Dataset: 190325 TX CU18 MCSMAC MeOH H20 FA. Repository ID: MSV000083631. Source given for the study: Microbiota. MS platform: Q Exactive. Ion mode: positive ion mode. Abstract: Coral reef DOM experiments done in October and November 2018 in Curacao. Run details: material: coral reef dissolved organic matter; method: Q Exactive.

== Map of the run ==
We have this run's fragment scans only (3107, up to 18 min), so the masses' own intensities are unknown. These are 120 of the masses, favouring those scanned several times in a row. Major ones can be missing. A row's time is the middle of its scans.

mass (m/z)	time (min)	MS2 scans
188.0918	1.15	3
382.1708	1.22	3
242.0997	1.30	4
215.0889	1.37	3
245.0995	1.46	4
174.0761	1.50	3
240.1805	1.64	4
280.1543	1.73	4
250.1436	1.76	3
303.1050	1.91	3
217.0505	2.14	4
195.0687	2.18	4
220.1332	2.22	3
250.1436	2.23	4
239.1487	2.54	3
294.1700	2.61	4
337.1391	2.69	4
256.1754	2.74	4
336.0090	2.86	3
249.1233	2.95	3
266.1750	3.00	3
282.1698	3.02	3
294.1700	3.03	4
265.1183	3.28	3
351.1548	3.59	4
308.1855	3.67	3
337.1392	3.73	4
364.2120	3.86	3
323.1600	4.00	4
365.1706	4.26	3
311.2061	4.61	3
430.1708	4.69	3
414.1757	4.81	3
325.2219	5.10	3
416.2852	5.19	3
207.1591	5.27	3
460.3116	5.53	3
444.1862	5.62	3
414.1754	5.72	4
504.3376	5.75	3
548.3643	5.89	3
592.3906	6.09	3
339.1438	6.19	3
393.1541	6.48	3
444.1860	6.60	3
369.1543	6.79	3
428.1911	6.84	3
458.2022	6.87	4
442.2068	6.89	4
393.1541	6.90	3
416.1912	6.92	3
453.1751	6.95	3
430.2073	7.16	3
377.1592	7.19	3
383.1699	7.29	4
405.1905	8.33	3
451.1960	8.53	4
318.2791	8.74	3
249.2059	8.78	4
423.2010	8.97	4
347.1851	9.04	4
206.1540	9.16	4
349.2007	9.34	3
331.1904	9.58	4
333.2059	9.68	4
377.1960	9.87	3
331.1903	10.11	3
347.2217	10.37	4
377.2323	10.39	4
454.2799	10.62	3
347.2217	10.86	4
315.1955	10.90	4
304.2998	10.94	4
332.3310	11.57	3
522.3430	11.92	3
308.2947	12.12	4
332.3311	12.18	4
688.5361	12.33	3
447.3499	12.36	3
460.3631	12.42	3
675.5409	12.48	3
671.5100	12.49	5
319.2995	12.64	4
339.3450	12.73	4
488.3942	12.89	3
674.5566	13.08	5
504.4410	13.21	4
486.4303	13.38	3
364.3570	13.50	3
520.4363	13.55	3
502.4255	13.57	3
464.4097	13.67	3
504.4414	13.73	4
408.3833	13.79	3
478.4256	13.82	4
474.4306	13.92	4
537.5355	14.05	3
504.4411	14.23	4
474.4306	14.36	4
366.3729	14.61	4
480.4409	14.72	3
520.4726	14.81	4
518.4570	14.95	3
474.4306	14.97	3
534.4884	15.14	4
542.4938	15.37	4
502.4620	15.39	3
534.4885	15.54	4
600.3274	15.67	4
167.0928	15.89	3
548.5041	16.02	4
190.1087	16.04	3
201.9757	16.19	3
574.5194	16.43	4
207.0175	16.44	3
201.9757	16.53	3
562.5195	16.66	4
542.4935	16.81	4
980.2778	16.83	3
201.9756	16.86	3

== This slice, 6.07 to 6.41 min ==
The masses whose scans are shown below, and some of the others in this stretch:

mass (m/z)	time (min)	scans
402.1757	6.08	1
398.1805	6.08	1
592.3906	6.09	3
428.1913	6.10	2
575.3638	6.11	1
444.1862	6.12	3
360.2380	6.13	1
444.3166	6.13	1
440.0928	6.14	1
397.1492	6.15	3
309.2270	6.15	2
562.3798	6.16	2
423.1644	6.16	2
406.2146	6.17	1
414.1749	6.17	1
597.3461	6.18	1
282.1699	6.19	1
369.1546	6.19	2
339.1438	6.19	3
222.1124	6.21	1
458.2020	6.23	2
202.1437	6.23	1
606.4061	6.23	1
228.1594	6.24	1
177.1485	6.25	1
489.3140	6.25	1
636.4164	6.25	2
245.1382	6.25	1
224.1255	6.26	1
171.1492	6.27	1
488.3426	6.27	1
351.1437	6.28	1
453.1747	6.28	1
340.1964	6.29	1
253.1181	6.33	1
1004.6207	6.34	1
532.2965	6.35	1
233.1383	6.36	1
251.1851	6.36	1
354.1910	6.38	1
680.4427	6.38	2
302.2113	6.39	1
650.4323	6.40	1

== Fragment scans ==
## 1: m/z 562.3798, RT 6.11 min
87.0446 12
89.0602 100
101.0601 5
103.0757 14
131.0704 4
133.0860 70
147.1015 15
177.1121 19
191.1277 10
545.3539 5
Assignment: Ion C25H56NO12+, likely [M+NH4]+ of C25H52O12; structure open. Class: Organooxygen compounds.
Chance of each structure for C25H52O12 [M+NH4]+:
  CC(C)OCCOCCOCCOCCOCCOCCOCCOCCOCCOCCOCCO, p=6%
  CCOCCOCCOCCOCCOCCOCCOCCOCCOCCOCCOCCOC, p=5%
  CC(COCCOCCOCCOCCOCCO)OCC(C)OCC(C)OCCOCCOCCO (in silico), p=4%
  not listed, p=85%
Fragment ions:
  87.0446 = C4H7O2+
  89.0602 = C4H9O2+
  101.0601 = C5H9O2+
  103.0757 = C5H11O2+
  131.0704 = C6H11O3+
  133.0860 = C6H13O3+
  147.1015 = C7H15O3+
  177.1121 = C8H17O4+
  191.1277 = C9H19O4+
  545.3539 = C25H53O12+ loss of NH3

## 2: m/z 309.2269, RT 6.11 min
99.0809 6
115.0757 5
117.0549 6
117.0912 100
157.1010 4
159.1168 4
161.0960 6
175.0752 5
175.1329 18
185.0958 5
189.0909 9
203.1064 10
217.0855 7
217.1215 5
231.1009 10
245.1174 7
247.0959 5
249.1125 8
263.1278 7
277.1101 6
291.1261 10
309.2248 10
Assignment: Tentatively PPG (5), CC(O)COC(C)COC(C)COC(C)COC(C)CO or a related isomer (C15H32O6, [M+H]+).
Fragment ions:
  99.0809 = C6H11O+
  115.0757 = C6H11O2+
  117.0549 = C5H9O3+
  117.0912 = C6H13O2+
  157.1010 = C12H13+
  159.1168 = C12H15+
  161.0960 = C11H13O+
  175.1329 = C9H19O3+
  309.2248 = C15H33O6+ (precursor)

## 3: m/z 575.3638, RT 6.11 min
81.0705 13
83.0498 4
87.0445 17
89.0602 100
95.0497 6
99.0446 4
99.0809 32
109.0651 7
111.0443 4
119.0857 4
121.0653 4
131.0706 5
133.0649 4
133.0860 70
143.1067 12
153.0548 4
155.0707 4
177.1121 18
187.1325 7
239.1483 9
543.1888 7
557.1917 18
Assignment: Ion C26H55O13+, likely [M+H]+ of C26H54O13; structure open. Class: Organooxygen compounds.
Chance of each structure for C26H54O13 [M+H]+:
  CCC(CO)(COCCOCCOCCOCCOCCO)COCCOCCOCCOCCOCCO (in silico), p=11%
  not listed, p=89%
Fragment ions:
  81.0705 = C6H9+
  83.0498 = C5H7O+
  87.0445 = C4H7O2+
  89.0602 = C4H9O2+
  95.0497 = C6H7O+
  99.0446 = C5H7O2+
  99.0809 = C6H11O+
  109.0651 = C7H9O+
  111.0443 = C6H7O2+
  119.0857 = C9H11+
  121.0653 = C8H9O+
  131.0706 = C6H11O3+
  133.0649 = C9H9O+
  133.0860 = C6H13O3+
  143.1067 = C8H15O2+
  153.0548 = C8H9O3+
  155.0707 = C8H11O3+
  177.1121 = C8H17O4+
  187.1325 = C10H19O3+

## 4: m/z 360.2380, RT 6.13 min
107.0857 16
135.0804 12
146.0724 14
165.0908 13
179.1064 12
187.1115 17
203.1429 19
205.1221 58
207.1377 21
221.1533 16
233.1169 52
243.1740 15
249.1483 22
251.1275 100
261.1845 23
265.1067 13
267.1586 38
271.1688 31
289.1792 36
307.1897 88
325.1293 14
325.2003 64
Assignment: Ion C18H34NO6+, likely [M+NH4]+ of C18H30O6; structure open.

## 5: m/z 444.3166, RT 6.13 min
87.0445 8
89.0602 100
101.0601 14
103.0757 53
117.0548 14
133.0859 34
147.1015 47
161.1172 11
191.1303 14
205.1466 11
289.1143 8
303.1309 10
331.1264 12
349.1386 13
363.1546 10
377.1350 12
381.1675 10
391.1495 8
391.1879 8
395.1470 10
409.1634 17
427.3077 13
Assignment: Tentative composition C20H46NO9+. Class: Organooxygen compounds.
Fragment ions:
  87.0445 = C4H7O2+
  89.0602 = C4H9O2+
  101.0601 = C5H9O2+
  103.0757 = C5H11O2+
  117.0548 = C5H9O3+
  133.0859 = C6H13O3+
  147.1015 = C7H15O3+
  161.1172 = C8H17O3+
  191.1303 = C12H17NO+•
  205.1466 = C13H19NO+•

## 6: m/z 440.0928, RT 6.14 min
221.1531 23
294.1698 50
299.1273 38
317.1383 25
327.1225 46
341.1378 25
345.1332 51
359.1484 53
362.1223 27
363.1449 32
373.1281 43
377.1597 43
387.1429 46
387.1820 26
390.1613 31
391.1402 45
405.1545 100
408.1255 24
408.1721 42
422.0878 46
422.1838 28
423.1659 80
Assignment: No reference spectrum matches. No formula scored well.

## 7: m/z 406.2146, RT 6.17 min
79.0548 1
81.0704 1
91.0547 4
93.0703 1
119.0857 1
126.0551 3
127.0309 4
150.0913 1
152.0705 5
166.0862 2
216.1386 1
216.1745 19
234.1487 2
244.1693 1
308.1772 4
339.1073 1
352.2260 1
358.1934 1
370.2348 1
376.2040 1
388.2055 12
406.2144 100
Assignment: Tentatively halichlorine, CC1C=CC(O)C=C(Cl)CCOC(=O)C2=CCC3CCCC4(CCCC14)N3C2 or a related isomer (C23H32ClNO3, [M+H]+).
Chance of each structure for C23H32ClNO3 [M+H]+:
  halichlorine, CC1C=CC(O)C=C(Cl)CCOC(=O)C2=CCC3CCCC4(CCCC14)N3C2, p=27%
  not listed, p=73%
Fragment ions:
  79.0548 = C6H7+
  81.0704 = C6H9+
  91.0547 = C7H7+
  93.0703 = C7H9+
  119.0857 = C9H11+
  126.0551 = C6H8NO2+
  127.0309 = C7H8Cl+
  150.0913 = C9H12NO+
  152.0705 = C8H10NO2+
  166.0862 = C9H12NO2+
  216.1386 = C14H18NO+
  216.1745 = C15H22N+
  234.1487 = C14H20NO2+
  244.1693 = C16H22NO+
  308.1772 = C21H24O2+•
  358.1934 = C22H29ClNO+ loss of CH4O2
  376.2040 = C22H31ClNO2+ loss of CH2O
  388.2055 = C23H31ClNO2+ loss of H2O
  406.2144 = C23H33ClNO3+ (precursor)

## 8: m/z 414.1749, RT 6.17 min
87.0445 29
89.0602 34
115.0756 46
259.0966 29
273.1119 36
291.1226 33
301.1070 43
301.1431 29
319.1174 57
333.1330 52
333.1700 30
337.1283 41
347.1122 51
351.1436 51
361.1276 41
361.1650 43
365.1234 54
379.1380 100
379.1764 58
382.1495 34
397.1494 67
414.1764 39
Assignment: Ion formula C19H28NO9+; adduct and structure open.
Fragment ions:
  87.0445 = C4H7O2+
  89.0602 = C4H9O2+
  115.0756 = C6H11O2+
  273.1119 = C16H17O4+
  291.1226 = C16H19O5+
  301.1070 = C17H17O5+
  319.1174 = C17H19O6+
  337.1283 = C17H21O7+ loss of C2H7NO2
  365.1234 = C18H21O8+
  382.1495 = C18H24NO8+ loss of CH4O
  397.1494 = C19H25O9+ loss of NH3
  414.1764 = C19H28NO9+ (precursor)

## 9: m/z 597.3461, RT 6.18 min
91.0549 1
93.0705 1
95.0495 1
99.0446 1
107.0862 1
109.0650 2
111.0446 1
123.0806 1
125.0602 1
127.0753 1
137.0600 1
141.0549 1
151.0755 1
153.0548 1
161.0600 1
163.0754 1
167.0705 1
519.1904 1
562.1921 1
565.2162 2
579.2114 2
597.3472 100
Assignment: Comes out with scan 3, and together they fit one molecule, C26H54O13, as [M+H]+ there and [M+Na]+ here. The ion is then C26H54NaO13+.
Fragment ions:
  91.0549 = C7H7+
  93.0705 = C7H9+
  95.0495 = C6H7O+
  99.0446 = C5H7O2+
  107.0862 = C8H11+
  109.0650 = C7H9O+
  111.0446 = C6H7O2+
  123.0806 = C8H11O+
  125.0602 = C7H9O2+
  127.0753 = C7H11O2+
  137.0600 = C8H9O2+
  141.0549 = C7H9O3+
  151.0755 = C9H11O2+
  153.0548 = C8H9O3+
  161.0600 = C10H9O2+
  163.0754 = C10H11O2+
  167.0705 = C9H11O3+
  597.3472 = C26H54NaO13+ (precursor)

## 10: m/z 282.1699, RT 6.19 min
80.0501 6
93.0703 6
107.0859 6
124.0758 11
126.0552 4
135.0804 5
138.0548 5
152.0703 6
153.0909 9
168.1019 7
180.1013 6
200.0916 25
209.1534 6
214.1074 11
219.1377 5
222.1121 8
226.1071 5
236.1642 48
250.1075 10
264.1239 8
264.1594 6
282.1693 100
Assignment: Tentatively Dainic Acid A, CC(C)=CCC=C(C)C1CNC(C(=O)O)C1CC(=O)O (C15H23NO4, [M+H]+). Class: Carboxylic acids and derivatives.
Chance of each structure for C15H23NO4 [M+H]+:
  Dainic Acid A, CC(C)=CCC=C(C)C1CNC(C(=O)O)C1CC(=O)O, p=55%
  not listed, p=45%
Fragment ions:
  80.0501 = C5H6N+
  93.0703 = C7H9+
  107.0859 = C8H11+
  124.0758 = C7H10NO+
  126.0552 = C6H8NO2+
  135.0804 = C9H11O+
  138.0548 = C7H8NO2+
  152.0703 = C8H10NO2+
  153.0909 = C9H13O2+
  168.1019 = C9H14NO2+
  180.1013 = C10H14NO2+
  200.0916 = C9H14NO4+ loss of C6H10
  209.1534 = C13H21O2+ loss of C2H3NO2
  214.1074 = C10H16NO4+ loss of C5H8
  219.1377 = C14H19O2+ loss of CH5NO2
  222.1121 = C12H16NO3+ loss of C3H8O
  226.1071 = C11H16NO4+ loss of C4H8
  236.1642 = C14H22NO2+ loss of CH2O2
  264.1594 = C15H22NO3+ loss of H2O
  282.1693 = C15H24NO4+ (precursor)

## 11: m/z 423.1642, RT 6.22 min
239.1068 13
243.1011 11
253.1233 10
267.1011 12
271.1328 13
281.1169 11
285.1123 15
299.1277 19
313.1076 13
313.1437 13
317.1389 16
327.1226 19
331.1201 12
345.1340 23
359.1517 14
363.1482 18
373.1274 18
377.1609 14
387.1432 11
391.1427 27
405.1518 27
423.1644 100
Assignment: Ion C21H27O9+, likely [M+H]+ of C21H26O9; structure open.
Fragment ions:
  239.1068 = C16H15O2+
  253.1233 = C17H17O2+
  271.1328 = C17H19O3+
  285.1123 = C17H17O4+
  299.1277 = C18H19O4+
  313.1076 = C18H17O5+
  313.1437 = C19H21O4+
  317.1389 = C18H21O5+
  327.1226 = C19H19O5+
  345.1340 = C19H21O6+ loss of C2H6O3
  377.1609 = C20H25O7+ loss of CH2O2
  423.1644 = C21H27O9+ (precursor)

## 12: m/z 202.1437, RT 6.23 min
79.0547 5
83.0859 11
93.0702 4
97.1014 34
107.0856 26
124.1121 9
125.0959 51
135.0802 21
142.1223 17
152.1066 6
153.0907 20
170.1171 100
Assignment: Ion C10H20NO3+, likely [M+H]+ of C10H19NO3; structure open. Class: Fatty Acyls.
Chance of each structure for C10H19NO3 [M+H]+:
  methyl 9-amino-9-oxononanoate, COC(=O)CCCCCCCC(N)=O, p=42%
  10-amino-10-oxodecanoic acid, NC(=O)CCCCCCCCC(=O)O, p=3%
  8-amino-3,6-dimethyl-8-oxooctanoic acid, CC(CCC(C)CC(=O)O)CC(N)=O, p=3%
  not listed, p=52%
Fragment ions:
  79.0547 = C6H7+
  83.0859 = C6H11+
  93.0702 = C7H9+
  97.1014 = C7H13+
  107.0856 = C8H11+
  124.1121 = C8H14N+ loss of C2H6O3
  125.0959 = C8H13O+ loss of C2H7NO2
  135.0802 = C9H11O+
  142.1223 = C8H16NO+ loss of C2H4O2
  152.1066 = C9H14NO+
  153.0907 = C9H13O2+
  170.1171 = C9H16NO2+ loss of CH4O

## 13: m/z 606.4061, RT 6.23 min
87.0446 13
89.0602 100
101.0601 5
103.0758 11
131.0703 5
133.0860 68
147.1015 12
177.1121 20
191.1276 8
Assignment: Ion C27H60NO13+, likely [M+NH4]+ of C27H56O13; structure open. Class: Organooxygen compounds.
Fragment ions:
  87.0446 = C4H7O2+
  89.0602 = C4H9O2+
  101.0601 = C5H9O2+
  103.0758 = C5H11O2+
  131.0703 = C6H11O3+
  133.0860 = C6H13O3+
  147.1015 = C7H15O3+
  177.1121 = C8H17O4+
  191.1276 = C9H19O4+

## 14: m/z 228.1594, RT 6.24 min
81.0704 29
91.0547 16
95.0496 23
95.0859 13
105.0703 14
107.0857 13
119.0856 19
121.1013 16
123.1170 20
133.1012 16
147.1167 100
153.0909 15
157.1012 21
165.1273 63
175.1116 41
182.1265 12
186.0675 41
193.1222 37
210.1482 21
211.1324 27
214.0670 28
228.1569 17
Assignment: Ion formula C12H22NO3+; adduct and structure open.
Fragment ions:
  81.0704 = C6H9+
  91.0547 = C7H7+
  95.0496 = C6H7O+
  95.0859 = C7H11+
  105.0703 = C8H9+
  107.0857 = C8H11+
  119.0856 = C9H11+
  121.1013 = C9H13+
  123.1170 = C9H15+
  133.1012 = C10H13+
  147.1167 = C11H15+
  153.0909 = C9H13O2+ loss of C3H9NO
  157.1012 = C12H13+
  165.1273 = C11H17O+ loss of CH5NO2
  175.1116 = C12H15O+ loss of 2 H2O + NH3
  193.1222 = C12H17O2+ loss of H2O + NH3

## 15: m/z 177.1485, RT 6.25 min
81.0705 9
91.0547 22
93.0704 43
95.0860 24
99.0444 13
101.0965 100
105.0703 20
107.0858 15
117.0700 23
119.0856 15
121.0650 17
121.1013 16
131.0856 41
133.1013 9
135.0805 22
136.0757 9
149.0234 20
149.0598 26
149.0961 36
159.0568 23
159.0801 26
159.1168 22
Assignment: Ion C9H21O3+, likely [M+H]+ of C9H20O3; structure open.

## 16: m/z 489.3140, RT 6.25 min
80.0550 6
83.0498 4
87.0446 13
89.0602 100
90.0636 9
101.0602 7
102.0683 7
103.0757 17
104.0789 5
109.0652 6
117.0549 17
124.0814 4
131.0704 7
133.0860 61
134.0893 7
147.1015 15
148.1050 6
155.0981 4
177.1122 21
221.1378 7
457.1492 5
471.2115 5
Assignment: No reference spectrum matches. No formula scored well. Fragments with one fitting formula: 147.1015 C7H15O3+, 133.0860 C6H13O3+, 131.0704 C6H11O3+, 117.0549 C5H9O3+, 109.0652 C7H9O+, 103.0757 C5H11O2+, 101.0602 C5H9O2+, 89.0602 C4H9O2+, 87.0446 C4H7O2+. Possible markers: 133.0860 (polyethylene glycol unit), 89.0602 (polyethylene glycol unit).

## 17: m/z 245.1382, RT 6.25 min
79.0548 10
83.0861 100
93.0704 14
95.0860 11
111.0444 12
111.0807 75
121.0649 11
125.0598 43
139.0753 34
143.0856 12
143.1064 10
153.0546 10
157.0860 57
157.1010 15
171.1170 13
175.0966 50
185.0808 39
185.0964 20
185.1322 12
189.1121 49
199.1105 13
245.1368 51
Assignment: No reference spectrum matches. Candidate ion formulas, none certain: C12H21O5+, score 0.82. If right, neutral C12H20O5, [M+H]+. Assuming C12H21O5+: fragment formulas: 189.1121 C9H17O4+, 185.0808 C9H13O4+, 175.0966 C8H15O4+, 157.0860 C8H13O3+, 143.1064 C8H15O2+, 143.0856 C11H11+, 139.0753 C8H11O2+, 125.0598 C7H9O2+, 121.0649 C8H9O+, 111.0807 C7H11O+, 111.0444 C6H7O2+, 95.0860 C7H11+, 93.0704 C7H9+, 83.0861 C6H11+, 79.0548 C6H7+. Mass differences fit C6H10O5 to 83.0861.

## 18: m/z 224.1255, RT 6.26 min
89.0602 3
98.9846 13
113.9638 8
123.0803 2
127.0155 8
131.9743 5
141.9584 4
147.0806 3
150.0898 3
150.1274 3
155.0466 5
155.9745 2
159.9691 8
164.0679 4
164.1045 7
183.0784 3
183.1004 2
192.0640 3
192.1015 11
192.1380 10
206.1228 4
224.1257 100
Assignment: Comes out with scan 12, and together they fit one molecule, C10H19NO3, as [M+H]+ there and [M+Na]+ here. That would make the ion C10H19NNaO3+.

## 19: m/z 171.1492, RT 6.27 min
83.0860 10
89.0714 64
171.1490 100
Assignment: Ion C9H19N2O+, likely [M+H]+ of C9H18N2O; structure open.
Fragment ions:
  83.0860 = C6H11+ loss of C3H8N2O
  89.0714 = C3H9N2O+ loss of C6H10
  171.1490 = C9H19N2O+ (precursor)

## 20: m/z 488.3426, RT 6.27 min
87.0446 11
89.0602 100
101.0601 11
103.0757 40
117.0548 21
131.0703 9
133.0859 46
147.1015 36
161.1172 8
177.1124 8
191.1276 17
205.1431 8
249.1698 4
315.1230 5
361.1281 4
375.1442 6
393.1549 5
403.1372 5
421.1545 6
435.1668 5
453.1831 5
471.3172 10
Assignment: Ion C22H50NO10+, likely [M+NH4]+ of C22H46O10; structure open. Class: Organooxygen compounds.
Fragment ions:
  87.0446 = C4H7O2+
  89.0602 = C4H9O2+
  101.0601 = C5H9O2+
  103.0757 = C5H11O2+
  117.0548 = C5H9O3+
  131.0703 = C6H11O3+
  133.0859 = C6H13O3+
  147.1015 = C7H15O3+
  161.1172 = C8H17O3+
  177.1124 = C8H17O4+
  191.1276 = C9H19O4+
  205.1431 = C10H21O4+
  249.1698 = C12H25O5+
  471.3172 = C22H47O10+ loss of NH3

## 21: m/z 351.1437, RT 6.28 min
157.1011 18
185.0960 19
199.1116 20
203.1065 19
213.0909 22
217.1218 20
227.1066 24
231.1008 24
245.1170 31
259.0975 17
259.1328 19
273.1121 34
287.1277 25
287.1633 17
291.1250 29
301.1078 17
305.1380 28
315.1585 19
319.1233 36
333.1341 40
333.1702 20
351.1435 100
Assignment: Ion C18H23O7+, likely [M+H]+ of C18H22O7; structure open.
Fragment ions:
  157.1011 = C12H13+
  185.0960 = C13H13O+
  199.1116 = C14H15O+
  203.1065 = C13H15O2+
  213.0909 = C14H13O2+
  227.1066 = C15H15O2+
  245.1170 = C15H17O3+
  259.0975 = C15H15O4+ loss of C3H8O3
  259.1328 = C16H19O3+ loss of C2H4O4
  273.1121 = C16H17O4+ loss of C2H6O3
  287.1277 = C17H19O4+ loss of CH2O2 + H2O
  301.1078 = C17H17O5+
  333.1341 = C18H21O6+ loss of H2O
  351.1435 = C18H23O7+ (precursor)

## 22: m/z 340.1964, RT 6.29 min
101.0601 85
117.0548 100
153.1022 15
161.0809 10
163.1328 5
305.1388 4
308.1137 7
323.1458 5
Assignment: Ion C14H30NO8+, likely [M+NH4]+ of C14H26O8; structure open.
Chance of each structure for C14H26O8 [M+NH4]+:
  COC(=O)COCCOCCOCCOCCOCC(C)=O (in silico), p=13%
  COC(=O)CCOCCOCCOCCOCCC(=O)OC, p=3%
  O=CCCOCCOCCOCCOCCOCCC(=O)O, p=3%
  not listed, p=81%
Fragment ions:
  101.0601 = C5H9O2+
  117.0548 = C5H9O3+
  161.0809 = C7H13O4+
  163.1328 = C8H19O3+

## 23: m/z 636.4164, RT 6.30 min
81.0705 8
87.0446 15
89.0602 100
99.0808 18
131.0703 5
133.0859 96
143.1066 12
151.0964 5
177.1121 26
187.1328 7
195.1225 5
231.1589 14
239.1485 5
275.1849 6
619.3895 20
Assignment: Ion C28H62NO14+, likely [M+NH4]+ of C28H58O14; structure open.
Fragment ions:
  81.0705 = C6H9+
  87.0446 = C4H7O2+
  89.0602 = C4H9O2+
  99.0808 = C6H11O+
  131.0703 = C6H11O3+
  133.0859 = C6H13O3+
  143.1066 = C8H15O2+
  151.0964 = C6H15O4+
  177.1121 = C8H17O4+
  187.1328 = C10H19O3+
  195.1225 = C8H19O5+
  231.1589 = C12H23O4+
  239.1485 = C10H23O6+
  619.3895 = C28H59O14+ loss of NH3

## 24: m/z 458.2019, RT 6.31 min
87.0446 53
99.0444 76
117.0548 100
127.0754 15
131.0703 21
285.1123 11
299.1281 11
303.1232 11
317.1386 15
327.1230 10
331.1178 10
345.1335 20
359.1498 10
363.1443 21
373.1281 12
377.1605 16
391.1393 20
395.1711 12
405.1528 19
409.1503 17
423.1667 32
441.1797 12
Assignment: Ion C21H32NO10+, likely [M+NH4]+ of C21H28O10; structure open.
Fragment ions:
  87.0446 = C4H7O2+
  99.0444 = C5H7O2+
  117.0548 = C5H9O3+
  127.0754 = C7H11O2+
  131.0703 = C6H11O3+
  299.1281 = C18H19O4+
  317.1386 = C18H21O5+
  327.1230 = C19H19O5+
  331.1178 = C18H19O6+
  345.1335 = C19H21O6+
  359.1498 = C20H23O6+
  363.1443 = C19H23O7+
  373.1281 = C20H21O7+
  377.1605 = C20H25O7+
  391.1393 = C20H23O8+
  395.1711 = C20H27O8+ loss of CH5NO2
  409.1503 = C20H25O9+
  423.1667 = C21H27O9+ loss of H2O + NH3

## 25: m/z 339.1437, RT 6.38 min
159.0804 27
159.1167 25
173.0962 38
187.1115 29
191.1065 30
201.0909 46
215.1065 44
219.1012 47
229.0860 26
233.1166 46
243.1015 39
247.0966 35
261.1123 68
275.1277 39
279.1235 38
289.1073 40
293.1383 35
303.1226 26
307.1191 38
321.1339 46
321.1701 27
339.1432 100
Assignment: Ion formula C17H23O7+; adduct and structure open.
Fragment ions:
  159.0804 = C11H11O+
  159.1167 = C12H15+
  173.0962 = C12H13O+
  187.1115 = C13H15O+
  191.1065 = C12H15O2+
  201.0909 = C13H13O2+
  215.1065 = C14H15O2+
  219.1012 = C13H15O3+
  229.0860 = C14H13O3+
  243.1015 = C15H15O3+
  247.0966 = C14H15O4+ loss of C3H8O3
  261.1123 = C15H17O4+ loss of C2H6O3
  275.1277 = C16H19O4+ loss of CH2O2 + H2O
  279.1235 = C15H19O5+ loss of C2H4O2
  289.1073 = C16H17O5+
  293.1383 = C16H21O5+ loss of CH2O2
  303.1226 = C17H19O5+ loss of 2 H2O
  307.1191 = C16H19O6+ loss of CH4O
  321.1339 = C17H21O6+ loss of H2O
  339.1432 = C17H23O7+ (precursor)

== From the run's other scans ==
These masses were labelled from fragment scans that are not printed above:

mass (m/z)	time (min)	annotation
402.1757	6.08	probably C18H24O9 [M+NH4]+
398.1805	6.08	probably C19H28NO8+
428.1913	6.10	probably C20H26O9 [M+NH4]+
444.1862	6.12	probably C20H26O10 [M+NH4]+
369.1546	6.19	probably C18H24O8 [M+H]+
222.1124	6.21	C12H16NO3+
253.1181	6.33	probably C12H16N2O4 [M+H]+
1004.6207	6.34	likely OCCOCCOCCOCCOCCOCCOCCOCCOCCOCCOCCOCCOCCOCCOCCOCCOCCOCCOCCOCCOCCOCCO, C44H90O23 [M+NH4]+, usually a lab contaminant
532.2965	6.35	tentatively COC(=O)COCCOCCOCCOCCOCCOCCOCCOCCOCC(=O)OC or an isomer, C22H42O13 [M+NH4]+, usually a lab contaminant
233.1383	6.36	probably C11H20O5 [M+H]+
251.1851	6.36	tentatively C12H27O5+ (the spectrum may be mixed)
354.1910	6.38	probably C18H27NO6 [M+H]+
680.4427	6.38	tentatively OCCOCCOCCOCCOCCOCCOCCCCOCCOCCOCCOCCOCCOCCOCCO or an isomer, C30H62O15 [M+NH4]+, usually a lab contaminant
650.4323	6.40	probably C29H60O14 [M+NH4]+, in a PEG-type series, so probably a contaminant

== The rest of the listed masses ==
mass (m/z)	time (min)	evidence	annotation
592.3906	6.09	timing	probably [M+NH4]+ of the molecule that gives 575.3638 (C26H54O13)
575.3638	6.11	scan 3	probably C26H54O13 [M+H]+
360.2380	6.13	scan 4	probably C18H30O6 [M+NH4]+
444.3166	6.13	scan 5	tentatively C20H46NO9+, in a PEG-type series, so probably a contaminant
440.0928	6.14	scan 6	unknown
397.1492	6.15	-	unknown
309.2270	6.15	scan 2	tentatively PPG (5) or an isomer, C15H32O6 [M+H]+, usually a lab contaminant
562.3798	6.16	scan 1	probably C25H52O12 [M+NH4]+, in a PEG-type series, so probably a contaminant
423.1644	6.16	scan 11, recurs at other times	probably C21H26O9 [M+H]+ (perhaps background, or a peak's tail)
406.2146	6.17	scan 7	tentatively halichlorine or an isomer, C23H32ClNO3 [M+H]+
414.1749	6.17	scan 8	C19H28NO9+
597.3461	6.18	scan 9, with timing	probably [M+Na]+ of the molecule that gives 575.3638 (C26H54O13)
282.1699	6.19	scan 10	tentatively Dainic Acid A, C15H23NO4 [M+H]+
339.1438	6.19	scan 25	C17H23O7+
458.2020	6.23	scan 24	probably C21H28O10 [M+NH4]+
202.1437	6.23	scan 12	probably C10H19NO3 [M+H]+
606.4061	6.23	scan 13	probably C27H56O13 [M+NH4]+, in a PEG-type series, so probably a contaminant
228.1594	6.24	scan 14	C12H22NO3+
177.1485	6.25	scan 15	probably C9H20O3 [M+H]+
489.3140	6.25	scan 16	unknown
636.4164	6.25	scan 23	probably C28H58O14 [M+NH4]+, in a PEG-type series, so probably a contaminant
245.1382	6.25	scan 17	unknown
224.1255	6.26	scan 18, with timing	probably [M+Na]+ of the molecule that gives 202.1437 (C10H19NO3)
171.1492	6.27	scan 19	probably C9H18N2O [M+H]+
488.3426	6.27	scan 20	probably C22H46O10 [M+NH4]+, in a PEG-type series, so probably a contaminant
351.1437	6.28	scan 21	probably C18H22O7 [M+H]+
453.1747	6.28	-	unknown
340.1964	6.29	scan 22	probably C14H26O8 [M+NH4]+
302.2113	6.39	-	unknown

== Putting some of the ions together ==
- At 6.11 min, 3 masses probably come from one molecule, C26H54O13: 575.3638 [M+H]+, 597.3461 [M+Na]+ and 592.3906 [M+NH4]+.
- At 6.23 min, 2 masses probably come from one molecule, C10H19NO3: 202.1437 [M+H]+ and 224.1255 [M+Na]+.